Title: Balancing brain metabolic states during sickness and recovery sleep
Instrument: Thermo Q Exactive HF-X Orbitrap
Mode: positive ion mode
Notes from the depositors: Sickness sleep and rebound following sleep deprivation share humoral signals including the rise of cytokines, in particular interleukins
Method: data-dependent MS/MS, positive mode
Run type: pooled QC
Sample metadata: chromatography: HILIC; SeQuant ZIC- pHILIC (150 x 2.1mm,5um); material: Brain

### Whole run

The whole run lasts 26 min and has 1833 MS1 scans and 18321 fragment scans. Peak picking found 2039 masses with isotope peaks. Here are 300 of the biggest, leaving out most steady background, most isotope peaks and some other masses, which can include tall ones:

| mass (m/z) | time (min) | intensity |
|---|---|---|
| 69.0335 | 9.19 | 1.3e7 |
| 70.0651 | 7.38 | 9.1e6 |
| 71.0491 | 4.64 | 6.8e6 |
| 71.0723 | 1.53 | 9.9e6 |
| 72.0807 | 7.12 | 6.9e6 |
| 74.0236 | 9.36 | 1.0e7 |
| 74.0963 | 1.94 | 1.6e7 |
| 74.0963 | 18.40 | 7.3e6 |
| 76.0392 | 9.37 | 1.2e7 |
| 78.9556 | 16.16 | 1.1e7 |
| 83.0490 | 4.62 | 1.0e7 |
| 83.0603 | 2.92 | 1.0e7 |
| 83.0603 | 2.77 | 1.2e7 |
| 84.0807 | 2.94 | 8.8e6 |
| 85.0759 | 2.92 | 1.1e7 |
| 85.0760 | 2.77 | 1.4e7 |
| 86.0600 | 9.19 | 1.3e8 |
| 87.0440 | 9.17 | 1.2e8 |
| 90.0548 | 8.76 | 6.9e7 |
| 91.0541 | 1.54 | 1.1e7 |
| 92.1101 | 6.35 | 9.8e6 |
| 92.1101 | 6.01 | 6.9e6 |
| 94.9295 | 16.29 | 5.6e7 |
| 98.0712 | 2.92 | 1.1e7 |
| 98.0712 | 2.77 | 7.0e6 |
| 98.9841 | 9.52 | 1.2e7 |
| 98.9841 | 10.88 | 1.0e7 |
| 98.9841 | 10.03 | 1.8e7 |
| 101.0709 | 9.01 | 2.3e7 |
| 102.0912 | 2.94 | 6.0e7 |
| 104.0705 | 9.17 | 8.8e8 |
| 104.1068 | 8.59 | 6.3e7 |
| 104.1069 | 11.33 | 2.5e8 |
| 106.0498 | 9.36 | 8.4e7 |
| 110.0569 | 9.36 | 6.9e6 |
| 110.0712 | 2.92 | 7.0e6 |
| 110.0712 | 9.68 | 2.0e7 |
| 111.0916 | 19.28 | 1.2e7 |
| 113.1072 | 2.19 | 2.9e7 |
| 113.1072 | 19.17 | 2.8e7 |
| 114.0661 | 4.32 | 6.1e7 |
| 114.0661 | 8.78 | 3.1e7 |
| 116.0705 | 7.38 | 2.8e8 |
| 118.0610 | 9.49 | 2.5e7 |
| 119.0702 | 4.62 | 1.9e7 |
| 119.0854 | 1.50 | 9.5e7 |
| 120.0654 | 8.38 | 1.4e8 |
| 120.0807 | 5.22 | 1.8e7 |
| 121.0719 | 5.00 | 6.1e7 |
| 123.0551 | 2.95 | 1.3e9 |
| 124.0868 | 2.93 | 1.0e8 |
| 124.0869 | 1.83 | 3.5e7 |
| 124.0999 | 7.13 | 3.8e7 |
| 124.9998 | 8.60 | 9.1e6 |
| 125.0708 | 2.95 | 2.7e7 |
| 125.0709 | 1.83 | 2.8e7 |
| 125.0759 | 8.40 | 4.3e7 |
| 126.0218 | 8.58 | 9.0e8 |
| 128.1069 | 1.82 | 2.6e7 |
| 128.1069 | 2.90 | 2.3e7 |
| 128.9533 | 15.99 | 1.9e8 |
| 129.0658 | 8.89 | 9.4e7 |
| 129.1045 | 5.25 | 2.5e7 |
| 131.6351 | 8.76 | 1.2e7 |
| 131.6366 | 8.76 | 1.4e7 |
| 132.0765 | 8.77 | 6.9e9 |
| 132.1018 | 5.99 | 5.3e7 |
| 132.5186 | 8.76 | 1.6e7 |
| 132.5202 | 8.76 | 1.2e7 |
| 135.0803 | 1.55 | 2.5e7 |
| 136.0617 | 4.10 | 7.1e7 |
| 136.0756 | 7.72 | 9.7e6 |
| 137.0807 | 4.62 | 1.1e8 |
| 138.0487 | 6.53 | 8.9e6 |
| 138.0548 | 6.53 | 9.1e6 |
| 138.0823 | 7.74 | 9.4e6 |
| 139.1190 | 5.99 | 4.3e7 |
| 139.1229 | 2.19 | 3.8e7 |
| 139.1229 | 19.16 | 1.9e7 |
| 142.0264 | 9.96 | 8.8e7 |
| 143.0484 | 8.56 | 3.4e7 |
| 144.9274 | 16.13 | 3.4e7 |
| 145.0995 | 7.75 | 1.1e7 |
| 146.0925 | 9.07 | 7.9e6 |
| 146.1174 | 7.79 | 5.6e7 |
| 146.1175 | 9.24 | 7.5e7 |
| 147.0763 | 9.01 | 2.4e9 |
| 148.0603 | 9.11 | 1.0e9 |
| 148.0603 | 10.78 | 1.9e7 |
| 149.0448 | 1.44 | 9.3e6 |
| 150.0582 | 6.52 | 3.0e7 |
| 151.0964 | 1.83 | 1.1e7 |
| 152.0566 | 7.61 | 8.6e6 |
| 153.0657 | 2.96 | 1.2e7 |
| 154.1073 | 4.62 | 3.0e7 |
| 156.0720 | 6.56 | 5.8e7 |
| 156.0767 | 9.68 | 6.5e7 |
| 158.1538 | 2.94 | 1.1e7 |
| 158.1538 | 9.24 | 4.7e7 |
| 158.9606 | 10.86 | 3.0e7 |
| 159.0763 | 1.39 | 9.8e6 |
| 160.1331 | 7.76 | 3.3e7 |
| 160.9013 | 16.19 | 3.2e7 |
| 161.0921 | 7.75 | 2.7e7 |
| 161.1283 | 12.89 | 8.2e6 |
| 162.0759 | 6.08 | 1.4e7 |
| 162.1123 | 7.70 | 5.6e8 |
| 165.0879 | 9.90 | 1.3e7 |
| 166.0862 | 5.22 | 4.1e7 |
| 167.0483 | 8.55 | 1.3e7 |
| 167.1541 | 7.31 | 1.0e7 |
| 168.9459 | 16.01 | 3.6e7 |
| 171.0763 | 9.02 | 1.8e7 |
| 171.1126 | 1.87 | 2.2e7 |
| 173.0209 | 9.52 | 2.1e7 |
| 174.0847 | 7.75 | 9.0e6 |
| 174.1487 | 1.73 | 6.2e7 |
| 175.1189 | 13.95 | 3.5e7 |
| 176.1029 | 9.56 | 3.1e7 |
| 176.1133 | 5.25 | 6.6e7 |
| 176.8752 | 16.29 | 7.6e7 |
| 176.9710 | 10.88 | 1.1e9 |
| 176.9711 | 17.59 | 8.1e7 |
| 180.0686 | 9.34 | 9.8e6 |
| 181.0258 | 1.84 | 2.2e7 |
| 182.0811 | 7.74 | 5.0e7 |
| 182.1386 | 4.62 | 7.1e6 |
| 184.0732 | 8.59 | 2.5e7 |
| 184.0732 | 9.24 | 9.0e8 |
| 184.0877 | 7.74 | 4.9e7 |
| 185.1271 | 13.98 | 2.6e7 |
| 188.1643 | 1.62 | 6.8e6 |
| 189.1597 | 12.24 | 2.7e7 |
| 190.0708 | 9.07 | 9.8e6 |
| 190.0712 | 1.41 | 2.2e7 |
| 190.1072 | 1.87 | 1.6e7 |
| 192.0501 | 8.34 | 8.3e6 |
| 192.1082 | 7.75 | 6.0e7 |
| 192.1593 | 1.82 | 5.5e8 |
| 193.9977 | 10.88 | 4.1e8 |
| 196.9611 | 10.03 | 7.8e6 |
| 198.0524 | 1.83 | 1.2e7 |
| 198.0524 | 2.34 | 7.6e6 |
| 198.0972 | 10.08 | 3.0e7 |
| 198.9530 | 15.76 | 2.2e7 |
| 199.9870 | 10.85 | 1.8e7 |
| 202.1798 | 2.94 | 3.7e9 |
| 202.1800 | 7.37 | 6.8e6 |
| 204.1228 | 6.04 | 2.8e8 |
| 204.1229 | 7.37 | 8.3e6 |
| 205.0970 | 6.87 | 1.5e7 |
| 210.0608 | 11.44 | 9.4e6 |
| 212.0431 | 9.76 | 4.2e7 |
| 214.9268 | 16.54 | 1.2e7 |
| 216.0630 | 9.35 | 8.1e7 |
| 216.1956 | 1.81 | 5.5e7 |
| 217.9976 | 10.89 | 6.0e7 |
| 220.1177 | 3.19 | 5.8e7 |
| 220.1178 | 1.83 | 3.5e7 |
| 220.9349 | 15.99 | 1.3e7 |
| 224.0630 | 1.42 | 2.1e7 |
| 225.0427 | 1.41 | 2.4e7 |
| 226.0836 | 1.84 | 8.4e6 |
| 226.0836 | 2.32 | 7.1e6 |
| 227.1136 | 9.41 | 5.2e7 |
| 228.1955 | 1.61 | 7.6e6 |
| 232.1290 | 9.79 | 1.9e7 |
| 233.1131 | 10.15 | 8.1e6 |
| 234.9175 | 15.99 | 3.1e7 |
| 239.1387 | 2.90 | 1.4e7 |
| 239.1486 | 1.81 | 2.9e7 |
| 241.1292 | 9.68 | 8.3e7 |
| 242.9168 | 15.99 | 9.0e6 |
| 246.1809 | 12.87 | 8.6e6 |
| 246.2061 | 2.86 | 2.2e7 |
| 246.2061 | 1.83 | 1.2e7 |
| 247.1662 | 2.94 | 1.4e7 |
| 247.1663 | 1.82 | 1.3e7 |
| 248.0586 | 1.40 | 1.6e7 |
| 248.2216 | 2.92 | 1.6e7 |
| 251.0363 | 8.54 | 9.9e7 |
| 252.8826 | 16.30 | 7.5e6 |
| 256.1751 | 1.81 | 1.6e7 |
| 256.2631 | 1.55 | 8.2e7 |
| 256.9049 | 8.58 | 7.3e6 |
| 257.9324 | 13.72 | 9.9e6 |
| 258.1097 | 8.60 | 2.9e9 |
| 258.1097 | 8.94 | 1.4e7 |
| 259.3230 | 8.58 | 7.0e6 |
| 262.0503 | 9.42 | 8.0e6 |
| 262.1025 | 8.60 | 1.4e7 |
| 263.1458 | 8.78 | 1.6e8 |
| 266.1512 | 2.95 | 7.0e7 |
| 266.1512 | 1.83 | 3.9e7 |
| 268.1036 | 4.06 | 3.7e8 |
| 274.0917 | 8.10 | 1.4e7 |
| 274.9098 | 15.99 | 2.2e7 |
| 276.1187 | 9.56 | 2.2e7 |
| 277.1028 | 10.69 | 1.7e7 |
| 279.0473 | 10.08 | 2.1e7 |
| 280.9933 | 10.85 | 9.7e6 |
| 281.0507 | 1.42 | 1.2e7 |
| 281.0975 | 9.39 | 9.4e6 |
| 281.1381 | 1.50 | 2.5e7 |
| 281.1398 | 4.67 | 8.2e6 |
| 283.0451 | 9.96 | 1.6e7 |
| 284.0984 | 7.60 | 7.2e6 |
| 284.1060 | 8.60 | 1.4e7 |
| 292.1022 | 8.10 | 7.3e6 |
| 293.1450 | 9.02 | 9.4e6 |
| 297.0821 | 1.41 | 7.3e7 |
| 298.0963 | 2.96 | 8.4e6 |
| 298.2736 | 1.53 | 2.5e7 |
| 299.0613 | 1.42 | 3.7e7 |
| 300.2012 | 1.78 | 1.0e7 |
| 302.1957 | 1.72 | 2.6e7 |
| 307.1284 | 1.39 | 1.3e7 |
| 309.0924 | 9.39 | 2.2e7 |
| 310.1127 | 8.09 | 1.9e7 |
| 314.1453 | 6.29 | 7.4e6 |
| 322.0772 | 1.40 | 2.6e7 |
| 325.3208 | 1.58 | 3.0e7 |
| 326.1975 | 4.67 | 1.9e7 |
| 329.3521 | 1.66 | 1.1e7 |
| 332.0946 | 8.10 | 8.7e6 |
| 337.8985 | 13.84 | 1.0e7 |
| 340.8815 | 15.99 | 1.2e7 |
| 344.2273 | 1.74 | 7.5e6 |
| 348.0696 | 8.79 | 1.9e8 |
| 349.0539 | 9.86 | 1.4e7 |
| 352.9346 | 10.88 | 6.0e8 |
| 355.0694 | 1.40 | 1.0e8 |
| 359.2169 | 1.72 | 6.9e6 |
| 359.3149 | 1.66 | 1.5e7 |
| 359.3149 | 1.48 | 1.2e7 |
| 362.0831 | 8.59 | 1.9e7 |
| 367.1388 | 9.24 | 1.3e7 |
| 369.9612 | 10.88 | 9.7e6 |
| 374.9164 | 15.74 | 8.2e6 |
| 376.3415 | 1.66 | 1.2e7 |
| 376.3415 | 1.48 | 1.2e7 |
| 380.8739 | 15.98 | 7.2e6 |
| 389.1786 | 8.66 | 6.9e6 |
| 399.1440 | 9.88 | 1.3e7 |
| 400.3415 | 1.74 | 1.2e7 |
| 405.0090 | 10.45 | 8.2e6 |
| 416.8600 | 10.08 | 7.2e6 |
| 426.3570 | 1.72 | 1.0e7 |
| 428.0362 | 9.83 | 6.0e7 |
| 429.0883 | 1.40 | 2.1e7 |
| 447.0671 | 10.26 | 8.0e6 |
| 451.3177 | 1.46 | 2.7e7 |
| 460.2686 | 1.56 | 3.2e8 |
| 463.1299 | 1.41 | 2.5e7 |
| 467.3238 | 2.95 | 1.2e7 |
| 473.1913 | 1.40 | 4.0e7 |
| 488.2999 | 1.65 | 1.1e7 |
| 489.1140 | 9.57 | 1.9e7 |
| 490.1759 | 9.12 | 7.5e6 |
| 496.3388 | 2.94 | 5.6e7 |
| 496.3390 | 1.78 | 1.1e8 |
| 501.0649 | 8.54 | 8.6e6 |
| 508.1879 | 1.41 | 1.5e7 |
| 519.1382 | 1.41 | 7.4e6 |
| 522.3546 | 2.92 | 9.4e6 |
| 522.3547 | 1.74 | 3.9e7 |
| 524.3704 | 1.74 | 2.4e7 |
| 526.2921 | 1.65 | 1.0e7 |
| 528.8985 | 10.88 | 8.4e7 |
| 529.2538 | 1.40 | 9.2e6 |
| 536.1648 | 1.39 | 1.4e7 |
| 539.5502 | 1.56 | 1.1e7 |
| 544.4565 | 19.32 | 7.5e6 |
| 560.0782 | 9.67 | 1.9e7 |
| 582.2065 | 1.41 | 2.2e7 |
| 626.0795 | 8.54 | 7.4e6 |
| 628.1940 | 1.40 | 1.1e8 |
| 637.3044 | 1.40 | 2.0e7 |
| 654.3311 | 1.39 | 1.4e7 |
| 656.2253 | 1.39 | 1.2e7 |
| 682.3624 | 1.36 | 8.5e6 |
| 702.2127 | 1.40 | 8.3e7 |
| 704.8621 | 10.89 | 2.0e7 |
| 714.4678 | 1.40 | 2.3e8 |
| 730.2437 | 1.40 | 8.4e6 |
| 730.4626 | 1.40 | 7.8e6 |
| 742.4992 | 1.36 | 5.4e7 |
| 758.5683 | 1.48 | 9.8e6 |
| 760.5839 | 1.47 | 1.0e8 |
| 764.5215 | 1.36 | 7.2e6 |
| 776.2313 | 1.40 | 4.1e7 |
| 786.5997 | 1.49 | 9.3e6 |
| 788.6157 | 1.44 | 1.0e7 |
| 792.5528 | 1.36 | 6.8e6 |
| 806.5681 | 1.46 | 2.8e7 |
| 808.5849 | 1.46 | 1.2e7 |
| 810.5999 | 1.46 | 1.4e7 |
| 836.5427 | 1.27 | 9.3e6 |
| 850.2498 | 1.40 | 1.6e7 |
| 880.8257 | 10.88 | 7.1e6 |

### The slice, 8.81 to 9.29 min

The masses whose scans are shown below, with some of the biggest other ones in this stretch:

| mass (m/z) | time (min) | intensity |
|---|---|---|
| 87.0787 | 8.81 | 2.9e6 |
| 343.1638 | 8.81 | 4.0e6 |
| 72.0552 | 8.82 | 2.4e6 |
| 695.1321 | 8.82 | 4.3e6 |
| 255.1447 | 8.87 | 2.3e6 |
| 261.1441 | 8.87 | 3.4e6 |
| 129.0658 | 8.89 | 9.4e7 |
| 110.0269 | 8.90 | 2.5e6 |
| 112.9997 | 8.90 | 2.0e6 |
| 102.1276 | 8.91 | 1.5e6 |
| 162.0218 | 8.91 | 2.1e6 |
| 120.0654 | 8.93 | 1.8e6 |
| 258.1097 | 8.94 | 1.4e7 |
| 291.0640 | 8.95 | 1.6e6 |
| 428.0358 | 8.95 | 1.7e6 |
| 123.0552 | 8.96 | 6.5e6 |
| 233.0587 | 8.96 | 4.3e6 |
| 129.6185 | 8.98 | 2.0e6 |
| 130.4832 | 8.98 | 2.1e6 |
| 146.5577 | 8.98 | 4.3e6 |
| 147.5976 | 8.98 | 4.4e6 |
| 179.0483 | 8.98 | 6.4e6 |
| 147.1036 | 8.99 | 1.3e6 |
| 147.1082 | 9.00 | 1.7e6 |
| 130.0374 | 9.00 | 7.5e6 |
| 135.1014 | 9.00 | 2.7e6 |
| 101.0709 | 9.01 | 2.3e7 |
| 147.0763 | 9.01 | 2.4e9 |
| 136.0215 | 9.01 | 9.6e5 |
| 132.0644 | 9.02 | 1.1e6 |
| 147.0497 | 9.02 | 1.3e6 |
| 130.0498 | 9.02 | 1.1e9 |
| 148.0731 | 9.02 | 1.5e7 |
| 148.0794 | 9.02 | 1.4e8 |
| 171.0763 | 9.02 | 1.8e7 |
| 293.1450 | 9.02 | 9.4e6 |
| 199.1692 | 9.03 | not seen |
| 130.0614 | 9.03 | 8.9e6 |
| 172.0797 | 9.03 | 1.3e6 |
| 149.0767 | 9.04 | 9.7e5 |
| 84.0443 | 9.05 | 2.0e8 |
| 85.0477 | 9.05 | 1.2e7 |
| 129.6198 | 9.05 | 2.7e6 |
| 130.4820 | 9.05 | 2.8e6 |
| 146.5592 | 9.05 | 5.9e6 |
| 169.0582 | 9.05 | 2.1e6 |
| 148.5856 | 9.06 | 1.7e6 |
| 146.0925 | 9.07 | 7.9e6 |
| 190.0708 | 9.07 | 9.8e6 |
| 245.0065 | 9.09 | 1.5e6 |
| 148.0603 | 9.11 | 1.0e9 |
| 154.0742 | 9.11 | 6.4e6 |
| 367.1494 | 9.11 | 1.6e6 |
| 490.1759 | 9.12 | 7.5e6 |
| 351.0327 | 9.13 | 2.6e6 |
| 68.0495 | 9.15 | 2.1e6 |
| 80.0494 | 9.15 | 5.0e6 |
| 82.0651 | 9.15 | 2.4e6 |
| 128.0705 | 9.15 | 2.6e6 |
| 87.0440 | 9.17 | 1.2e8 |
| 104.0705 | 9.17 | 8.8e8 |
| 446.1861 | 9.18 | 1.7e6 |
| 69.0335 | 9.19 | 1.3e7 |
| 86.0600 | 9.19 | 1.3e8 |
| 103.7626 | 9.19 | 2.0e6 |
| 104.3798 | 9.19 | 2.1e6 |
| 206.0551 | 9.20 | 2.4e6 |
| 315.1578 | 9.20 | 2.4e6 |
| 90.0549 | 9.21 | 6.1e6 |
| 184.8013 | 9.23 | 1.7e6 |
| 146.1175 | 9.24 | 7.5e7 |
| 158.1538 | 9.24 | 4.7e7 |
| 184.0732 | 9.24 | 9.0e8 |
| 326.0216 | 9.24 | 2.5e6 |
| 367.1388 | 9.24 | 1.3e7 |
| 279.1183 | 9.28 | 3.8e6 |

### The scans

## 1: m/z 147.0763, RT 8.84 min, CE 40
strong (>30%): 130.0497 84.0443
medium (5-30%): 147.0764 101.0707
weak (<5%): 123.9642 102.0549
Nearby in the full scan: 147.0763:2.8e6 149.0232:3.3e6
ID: [M+H]+ of C5H10N2O3, probably Glutamine, NC(=O)CCC(N)C(=O)O. Estimated probability 0.76. Likely class: Carboxylic acids and derivatives.
Peaks: 84.0443 = C4H6NO+ (CH5NO2 lost); 101.0707 = C4H9N2O+ (CH2O2 lost); 130.0497 = C5H8NO3+ (NH3 lost); 147.0764 = C5H11N2O3+ (precursor)
Ranked candidates for C5H10N2O3 [M+H]+: Glutamine, NC(=O)CCC(N)C(=O)O: 0.76; other: 0.24

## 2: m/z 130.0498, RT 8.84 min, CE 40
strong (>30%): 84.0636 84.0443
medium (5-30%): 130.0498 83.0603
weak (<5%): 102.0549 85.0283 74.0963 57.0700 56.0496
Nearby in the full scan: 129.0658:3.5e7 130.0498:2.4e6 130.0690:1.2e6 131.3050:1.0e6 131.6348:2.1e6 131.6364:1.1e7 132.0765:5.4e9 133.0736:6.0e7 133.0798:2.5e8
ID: Elutes with scan 1, and the two masses fit one molecule, C5H10N2O3, as [M+H]+ there and [M+H-NH3]+ here. That would make the ion C5H8NO3+.
Peaks: 84.0443 = C4H6NO+ (CH2O2 lost); 130.0498 = C5H8NO3+ (precursor)
Ranked candidates: Pyroglutamic acid, O=C1CCC(C(=O)O)N1 as [M+H]+: 0.19; glutamic acid, NC(CCC(=O)O)C(=O)O as [M+H-H2O]+: 0.05; 4-Oxoproline, O=C1CNC(C(=O)O)C1 as [M+H]+: 0.05; other: 0.71

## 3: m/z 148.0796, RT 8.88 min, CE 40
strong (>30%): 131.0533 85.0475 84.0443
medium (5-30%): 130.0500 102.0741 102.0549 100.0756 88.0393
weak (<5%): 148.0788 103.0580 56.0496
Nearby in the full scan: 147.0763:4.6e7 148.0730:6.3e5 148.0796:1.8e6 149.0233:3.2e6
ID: Ion formula C5H11N2O3+; adduct and structure open. What was isolated is the M+1 isotope of that ion.

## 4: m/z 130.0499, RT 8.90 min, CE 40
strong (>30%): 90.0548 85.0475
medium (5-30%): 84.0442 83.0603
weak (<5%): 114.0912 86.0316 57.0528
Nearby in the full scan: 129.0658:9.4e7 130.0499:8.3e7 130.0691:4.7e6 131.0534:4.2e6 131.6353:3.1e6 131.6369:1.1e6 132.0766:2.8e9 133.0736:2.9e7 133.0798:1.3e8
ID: Appears at about the same time as scan 1, and together they fit one molecule, C5H10N2O3, as [M+H]+ there and [M+H-NH3]+ here. That would make the ion C5H8NO3+.

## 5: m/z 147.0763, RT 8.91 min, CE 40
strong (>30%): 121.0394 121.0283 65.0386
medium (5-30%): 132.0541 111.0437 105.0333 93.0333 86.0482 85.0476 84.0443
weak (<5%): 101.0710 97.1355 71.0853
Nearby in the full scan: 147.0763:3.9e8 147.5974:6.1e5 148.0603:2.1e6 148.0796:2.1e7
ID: C5H11N2O3+; most likely C5H10N2O3 as [M+H]+. No structure assigned. Some main peaks are unassigned, so the spectrum may be mixed.

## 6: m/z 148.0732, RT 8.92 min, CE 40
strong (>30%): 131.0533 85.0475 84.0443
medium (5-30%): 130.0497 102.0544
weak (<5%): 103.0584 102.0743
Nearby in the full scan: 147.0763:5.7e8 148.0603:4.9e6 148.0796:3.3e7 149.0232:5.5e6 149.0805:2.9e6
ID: Low-mass fragments fit 84.0443 C4H6NO+. No formula scored well. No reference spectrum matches. The spectrum may be mixed.

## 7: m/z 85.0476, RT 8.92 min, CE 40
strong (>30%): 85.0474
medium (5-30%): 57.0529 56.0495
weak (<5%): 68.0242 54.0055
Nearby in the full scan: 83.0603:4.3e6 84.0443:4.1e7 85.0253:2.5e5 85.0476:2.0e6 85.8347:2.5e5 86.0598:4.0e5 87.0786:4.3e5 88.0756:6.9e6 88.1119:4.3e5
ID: Ion formula C4H6NO+; adduct and structure open. What was isolated is the M+1 isotope of that ion.

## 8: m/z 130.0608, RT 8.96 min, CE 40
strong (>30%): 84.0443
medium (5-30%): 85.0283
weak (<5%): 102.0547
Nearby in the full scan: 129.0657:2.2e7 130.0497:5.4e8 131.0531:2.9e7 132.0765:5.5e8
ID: Ion formula C4H8N3O2+; adduct and structure open. The spectrum may be mixed.

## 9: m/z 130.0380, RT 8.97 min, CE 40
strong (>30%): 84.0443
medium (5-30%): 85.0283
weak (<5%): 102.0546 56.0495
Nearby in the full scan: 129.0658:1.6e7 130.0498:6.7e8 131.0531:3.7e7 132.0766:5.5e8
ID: Low-mass fragments fit 85.0283 C4H5O2+, 84.0443 C4H6NO+. No formula scored well. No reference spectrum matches. The spectrum may be mixed.

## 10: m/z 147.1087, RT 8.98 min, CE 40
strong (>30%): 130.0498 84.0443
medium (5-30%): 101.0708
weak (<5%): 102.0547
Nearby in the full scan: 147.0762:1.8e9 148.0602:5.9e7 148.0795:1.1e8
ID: No formula scored well. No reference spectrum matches. The spectrum may be mixed.

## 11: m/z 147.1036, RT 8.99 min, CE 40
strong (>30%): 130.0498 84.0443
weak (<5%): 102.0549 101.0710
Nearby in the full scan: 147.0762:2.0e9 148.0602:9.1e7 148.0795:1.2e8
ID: No formula scored well. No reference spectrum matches. The spectrum may be mixed.

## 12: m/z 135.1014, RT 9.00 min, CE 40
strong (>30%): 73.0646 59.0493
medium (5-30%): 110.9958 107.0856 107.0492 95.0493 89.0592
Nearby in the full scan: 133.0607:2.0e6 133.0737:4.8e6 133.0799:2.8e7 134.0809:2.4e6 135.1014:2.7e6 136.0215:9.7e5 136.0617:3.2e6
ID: [M+H]+ of C6H14O3; a weak lead is 2-(2-Ethoxyethoxy)ethanol, CCOCCOCCO or something close to it. Estimated probability 0.52. Likely class: Organooxygen compounds.
Peaks: 59.0493 = C3H7O+ (C3H8O2 lost); 73.0646 = C4H9O+ (C2H6O2 lost); 89.0592 = C4H9O2+ (C2H6O lost)
Ranked candidates for C6H14O3 [M+H]+: 2-(2-Ethoxyethoxy)ethanol, CCOCCOCCO: 0.44; other: 0.56

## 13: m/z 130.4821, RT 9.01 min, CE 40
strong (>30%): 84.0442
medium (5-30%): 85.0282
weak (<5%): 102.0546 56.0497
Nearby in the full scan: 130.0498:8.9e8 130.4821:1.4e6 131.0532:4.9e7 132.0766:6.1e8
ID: No formula scored well. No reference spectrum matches. The spectrum may be mixed.

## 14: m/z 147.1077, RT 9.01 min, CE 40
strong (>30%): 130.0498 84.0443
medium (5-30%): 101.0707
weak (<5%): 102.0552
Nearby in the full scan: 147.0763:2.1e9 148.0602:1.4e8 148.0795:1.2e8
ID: No formula scored well. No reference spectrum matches. The spectrum may be mixed.

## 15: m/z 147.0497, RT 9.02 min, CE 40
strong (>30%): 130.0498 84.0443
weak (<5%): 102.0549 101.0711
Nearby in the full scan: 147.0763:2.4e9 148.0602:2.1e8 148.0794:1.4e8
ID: No formula scored well. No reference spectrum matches. The spectrum may be mixed.

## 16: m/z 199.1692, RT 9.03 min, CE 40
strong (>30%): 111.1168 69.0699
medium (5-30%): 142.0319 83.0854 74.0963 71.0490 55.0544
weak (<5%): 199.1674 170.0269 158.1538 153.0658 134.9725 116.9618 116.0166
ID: C12H23O2+; most likely C12H22O2 as [M+H]+. No structure assigned. Estimated probability 0.86.
Peaks: 55.0544 = C4H7+; 69.0699 = C5H9+; 71.0490 = C4H7O+; 83.0854 = C6H11+; 111.1168 = C8H15+ (C4H8O2 lost); 199.1674 = C12H23O2+ (precursor)

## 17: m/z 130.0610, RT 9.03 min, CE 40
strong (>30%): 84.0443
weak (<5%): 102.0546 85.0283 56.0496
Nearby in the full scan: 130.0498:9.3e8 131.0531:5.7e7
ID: Ion formula C4H8N3O2+; adduct and structure open. The spectrum may be mixed.

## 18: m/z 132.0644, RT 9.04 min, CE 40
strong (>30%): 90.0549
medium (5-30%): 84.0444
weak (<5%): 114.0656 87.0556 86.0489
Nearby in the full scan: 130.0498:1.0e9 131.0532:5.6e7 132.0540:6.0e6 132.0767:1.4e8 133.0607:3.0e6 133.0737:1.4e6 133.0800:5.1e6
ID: Losses from the precursor: C2H2O to 90.0549. Low-mass fragments fit 90.0549 C3H8NO2+, 84.0444 C4H6NO+. No formula scored well. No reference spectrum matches. The spectrum may be mixed.

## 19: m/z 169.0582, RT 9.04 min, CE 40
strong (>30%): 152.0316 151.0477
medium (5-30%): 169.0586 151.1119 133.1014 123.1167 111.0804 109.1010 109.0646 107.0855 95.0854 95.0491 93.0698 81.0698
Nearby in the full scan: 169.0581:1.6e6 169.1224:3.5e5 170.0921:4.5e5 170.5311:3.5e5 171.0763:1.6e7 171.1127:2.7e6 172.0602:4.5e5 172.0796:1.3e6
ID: Elutes with scan 1, and together they fit one molecule, C5H10N2O3, as [M+H]+ there and [M+Na]+ here. Tentatively Glutamine, NC(=O)CCC(N)C(=O)O (C5H10N2O3, [M+Na]+). Estimated probability 0.63.
Peaks: 151.0477 = C5H8N2NaO2+ (H2O lost); 152.0316 = C5H7NNaO3+ (NH3 lost); 169.0586 = C5H10N2NaO3+ (precursor)
Ranked candidates for C5H10N2O3 [M+Na]+: Glutamine, NC(=O)CCC(N)C(=O)O: 0.63; other: 0.37

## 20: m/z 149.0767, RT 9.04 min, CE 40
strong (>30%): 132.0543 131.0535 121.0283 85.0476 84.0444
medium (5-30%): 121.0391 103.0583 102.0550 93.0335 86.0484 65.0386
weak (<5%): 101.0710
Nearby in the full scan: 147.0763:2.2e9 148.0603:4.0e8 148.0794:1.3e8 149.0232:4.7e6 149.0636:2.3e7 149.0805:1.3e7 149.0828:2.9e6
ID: No formula scored well. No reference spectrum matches. The spectrum may be mixed.

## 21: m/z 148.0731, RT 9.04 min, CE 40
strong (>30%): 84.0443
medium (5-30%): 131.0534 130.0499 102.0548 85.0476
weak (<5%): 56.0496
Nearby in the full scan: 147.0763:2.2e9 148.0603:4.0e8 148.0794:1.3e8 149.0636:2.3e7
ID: Low-mass fragments fit 102.0548 C4H8NO2+, 84.0443 C4H6NO+. No formula scored well. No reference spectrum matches. The spectrum may be mixed.

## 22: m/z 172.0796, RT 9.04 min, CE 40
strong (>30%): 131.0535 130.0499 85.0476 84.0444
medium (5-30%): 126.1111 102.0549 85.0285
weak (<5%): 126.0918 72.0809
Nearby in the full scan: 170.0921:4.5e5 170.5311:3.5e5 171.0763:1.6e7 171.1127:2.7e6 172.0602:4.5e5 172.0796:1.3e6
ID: Ion formula C7H11N2O3+; adduct and structure open. What was isolated is the M+1 isotope of that ion. Estimated probability 0.98.

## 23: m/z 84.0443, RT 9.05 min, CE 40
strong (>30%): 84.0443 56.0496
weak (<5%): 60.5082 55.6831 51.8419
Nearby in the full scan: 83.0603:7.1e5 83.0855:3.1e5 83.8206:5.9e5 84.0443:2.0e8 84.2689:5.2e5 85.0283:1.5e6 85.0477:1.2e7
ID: This mass peaks at the same time as that of scan 1, whose fragments include this mass, so it may be a piece broken off in the ion source. Going by this scan only: Ion formula C4H6NO+; adduct and structure open. Possibly formed in the source. Estimated probability 0.98.
Peaks: 56.0496 = C3H6N+ (CO lost); 84.0443 = C4H6NO+ (precursor)

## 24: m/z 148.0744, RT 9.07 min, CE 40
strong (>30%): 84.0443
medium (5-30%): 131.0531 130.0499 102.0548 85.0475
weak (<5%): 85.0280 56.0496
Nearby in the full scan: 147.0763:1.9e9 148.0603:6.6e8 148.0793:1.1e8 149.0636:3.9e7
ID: Low-mass fragments fit 84.0443 C4H6NO+. No formula scored well. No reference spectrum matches. The spectrum may be mixed.

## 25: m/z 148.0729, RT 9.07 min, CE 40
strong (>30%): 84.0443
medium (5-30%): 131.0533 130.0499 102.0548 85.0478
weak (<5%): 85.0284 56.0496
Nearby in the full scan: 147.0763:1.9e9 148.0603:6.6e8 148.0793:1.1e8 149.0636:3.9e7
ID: Low-mass fragments fit 102.0548 C4H8NO2+, 84.0443 C4H6NO+. No formula scored well. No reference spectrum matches. The spectrum may be mixed.

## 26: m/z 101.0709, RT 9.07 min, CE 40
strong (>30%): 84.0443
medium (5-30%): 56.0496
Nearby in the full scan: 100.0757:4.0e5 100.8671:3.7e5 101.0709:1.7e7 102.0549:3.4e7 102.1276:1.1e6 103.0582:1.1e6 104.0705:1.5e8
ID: Ion formula C4H9N2O+; adduct and structure open. Estimated probability 1.00.
Peaks: 56.0496 = C3H6N+ (CH3NO lost); 84.0443 = C4H6NO+ (NH3 lost)

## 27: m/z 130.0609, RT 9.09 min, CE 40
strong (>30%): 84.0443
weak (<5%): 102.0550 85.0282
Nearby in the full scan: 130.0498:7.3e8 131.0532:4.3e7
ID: Ion formula C4H8N3O2+; adduct and structure open. The spectrum may be mixed.

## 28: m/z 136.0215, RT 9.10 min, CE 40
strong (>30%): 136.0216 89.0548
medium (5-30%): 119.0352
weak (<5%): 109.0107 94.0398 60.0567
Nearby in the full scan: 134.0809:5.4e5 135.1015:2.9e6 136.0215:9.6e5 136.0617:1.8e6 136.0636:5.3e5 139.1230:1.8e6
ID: Tentative composition C7H6NS+. A better scan would help confirm this. The spectrum may be mixed.

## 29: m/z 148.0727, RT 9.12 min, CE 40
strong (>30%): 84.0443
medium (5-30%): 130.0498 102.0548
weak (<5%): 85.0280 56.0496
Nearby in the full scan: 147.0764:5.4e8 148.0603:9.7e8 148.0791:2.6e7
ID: Low-mass fragments fit 102.0548 C4H8NO2+, 84.0443 C4H6NO+. No formula scored well. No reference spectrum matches. The spectrum may be mixed.

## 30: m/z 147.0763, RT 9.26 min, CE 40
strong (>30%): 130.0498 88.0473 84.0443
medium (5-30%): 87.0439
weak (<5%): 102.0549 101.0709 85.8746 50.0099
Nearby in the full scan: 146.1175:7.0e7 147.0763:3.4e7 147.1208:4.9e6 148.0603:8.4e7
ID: [M+H]+ of C5H10N2O3, probably Glutamine, NC(=O)CCC(N)C(=O)O. Estimated probability 0.85. Likely class: Carboxylic acids and derivatives.
Peaks: 84.0443 = C4H6NO+ (CH5NO2 lost); 87.0439 = C4H7O2+ (CH4N2O lost); 101.0709 = C4H9N2O+ (CH2O2 lost); 102.0549 = C4H8NO2+ (CH3NO lost); 130.0498 = C5H8NO3+ (NH3 lost)
Ranked candidates for C5H10N2O3 [M+H]+: Glutamine, NC(=O)CCC(N)C(=O)O: 0.85; other: 0.15

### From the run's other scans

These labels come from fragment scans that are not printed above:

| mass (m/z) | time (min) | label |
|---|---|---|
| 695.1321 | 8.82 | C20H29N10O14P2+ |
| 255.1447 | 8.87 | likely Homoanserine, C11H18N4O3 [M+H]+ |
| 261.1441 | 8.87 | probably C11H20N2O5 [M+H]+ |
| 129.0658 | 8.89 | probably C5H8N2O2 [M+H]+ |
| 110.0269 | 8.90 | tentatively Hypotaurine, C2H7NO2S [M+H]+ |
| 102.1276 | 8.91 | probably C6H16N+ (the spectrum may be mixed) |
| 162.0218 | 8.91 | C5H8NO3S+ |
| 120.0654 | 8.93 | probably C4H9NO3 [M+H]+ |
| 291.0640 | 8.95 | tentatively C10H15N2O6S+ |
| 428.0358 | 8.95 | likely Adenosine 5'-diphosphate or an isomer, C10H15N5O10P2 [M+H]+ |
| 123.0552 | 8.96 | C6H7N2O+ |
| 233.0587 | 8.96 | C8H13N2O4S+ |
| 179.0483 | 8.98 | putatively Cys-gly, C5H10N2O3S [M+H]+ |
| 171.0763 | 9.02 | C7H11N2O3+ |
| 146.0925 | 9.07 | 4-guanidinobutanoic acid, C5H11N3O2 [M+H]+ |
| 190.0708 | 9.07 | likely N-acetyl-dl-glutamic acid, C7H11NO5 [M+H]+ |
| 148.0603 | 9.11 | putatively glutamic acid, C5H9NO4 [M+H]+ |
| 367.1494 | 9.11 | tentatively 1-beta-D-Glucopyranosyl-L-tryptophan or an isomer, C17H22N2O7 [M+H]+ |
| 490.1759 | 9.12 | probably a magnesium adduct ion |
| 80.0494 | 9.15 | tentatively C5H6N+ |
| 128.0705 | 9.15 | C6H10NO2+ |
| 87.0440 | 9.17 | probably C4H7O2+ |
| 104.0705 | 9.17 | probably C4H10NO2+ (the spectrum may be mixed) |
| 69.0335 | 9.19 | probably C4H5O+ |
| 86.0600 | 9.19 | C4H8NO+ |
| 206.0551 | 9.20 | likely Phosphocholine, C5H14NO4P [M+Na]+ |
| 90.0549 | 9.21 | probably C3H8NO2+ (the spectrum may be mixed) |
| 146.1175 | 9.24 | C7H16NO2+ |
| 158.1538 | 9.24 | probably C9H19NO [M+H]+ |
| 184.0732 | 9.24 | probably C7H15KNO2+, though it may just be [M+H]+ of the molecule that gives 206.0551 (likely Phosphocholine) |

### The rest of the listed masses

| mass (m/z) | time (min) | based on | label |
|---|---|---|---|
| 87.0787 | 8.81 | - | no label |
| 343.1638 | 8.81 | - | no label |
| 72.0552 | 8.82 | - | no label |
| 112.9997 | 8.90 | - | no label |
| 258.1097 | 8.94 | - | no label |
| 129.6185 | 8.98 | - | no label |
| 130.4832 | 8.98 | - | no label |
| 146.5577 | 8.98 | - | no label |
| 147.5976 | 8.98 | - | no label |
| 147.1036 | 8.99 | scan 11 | no label |
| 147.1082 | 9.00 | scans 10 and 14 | no label |
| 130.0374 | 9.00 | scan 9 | no label |
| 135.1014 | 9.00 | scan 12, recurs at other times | tentatively 2-(2-Ethoxyethoxy)ethanol or an isomer, C6H14O3 [M+H]+, usually a lab contaminant (perhaps background, or a peak's tail) |
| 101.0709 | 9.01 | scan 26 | C4H9N2O+ |
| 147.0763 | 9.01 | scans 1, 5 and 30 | likely Glutamine, C5H10N2O3 [M+H]+ |
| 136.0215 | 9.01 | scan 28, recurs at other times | tentatively C7H6NS+ (the spectrum may be mixed) (perhaps background, or a peak's tail) |
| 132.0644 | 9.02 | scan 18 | no label |
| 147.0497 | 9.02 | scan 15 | no label |
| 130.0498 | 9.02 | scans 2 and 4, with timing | probably [M+H-NH3]+ of the molecule that gives 147.0763 (likely Glutamine) |
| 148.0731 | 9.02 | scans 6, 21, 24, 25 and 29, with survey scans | probably an isotope peak of 147.0763 |
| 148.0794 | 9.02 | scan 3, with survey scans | probably an isotope peak of 147.0763 |
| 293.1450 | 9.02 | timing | probably [2M+H]+ of the molecule that gives 147.0763 (likely Glutamine) |
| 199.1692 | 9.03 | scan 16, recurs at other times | probably C12H22O2 [M+H]+ (not in the survey scan, so doubtful) (perhaps background, or a peak's tail) |
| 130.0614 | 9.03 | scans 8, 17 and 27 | probably C4H8N3O2+ (the spectrum may be mixed) |
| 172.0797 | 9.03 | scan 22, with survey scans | probably an isotope peak of 171.0763 |
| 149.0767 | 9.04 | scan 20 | no label |
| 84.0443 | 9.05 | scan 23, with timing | C4H6NO+, probably an in-source fragment of the molecule that gives 147.0763 (likely Glutamine) |
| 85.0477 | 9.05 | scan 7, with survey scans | probably an isotope peak of 84.0443 |
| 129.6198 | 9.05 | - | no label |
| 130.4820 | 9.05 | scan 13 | no label |
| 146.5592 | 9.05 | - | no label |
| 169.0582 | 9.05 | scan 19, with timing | probably [M+Na]+ of the molecule that gives 147.0763 (likely Glutamine) |
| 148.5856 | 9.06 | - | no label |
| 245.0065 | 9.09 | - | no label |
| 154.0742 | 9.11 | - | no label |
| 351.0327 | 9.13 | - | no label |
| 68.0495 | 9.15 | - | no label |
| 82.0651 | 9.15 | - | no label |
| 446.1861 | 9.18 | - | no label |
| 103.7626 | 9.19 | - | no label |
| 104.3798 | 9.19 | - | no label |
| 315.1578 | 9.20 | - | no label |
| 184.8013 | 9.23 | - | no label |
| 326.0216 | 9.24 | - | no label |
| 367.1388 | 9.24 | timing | probably [2M+H]+ of the molecule that gives 206.0551 (likely Phosphocholine) |
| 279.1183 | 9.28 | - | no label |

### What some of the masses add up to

- At 9.01 min, 5 masses probably come from one molecule, likely Glutamine (C5H10N2O3): 147.0763 [M+H]+, 169.0582 [M+Na]+, 293.1450 [2M+H]+, 130.0498 [M+H-NH3]+ and 84.0443 fragment.
- At 9.20 min, 2 masses probably come from one molecule, likely Phosphocholine (C5H14NO4P): 206.0551 [M+Na]+ and 367.1388 [2M+H]+.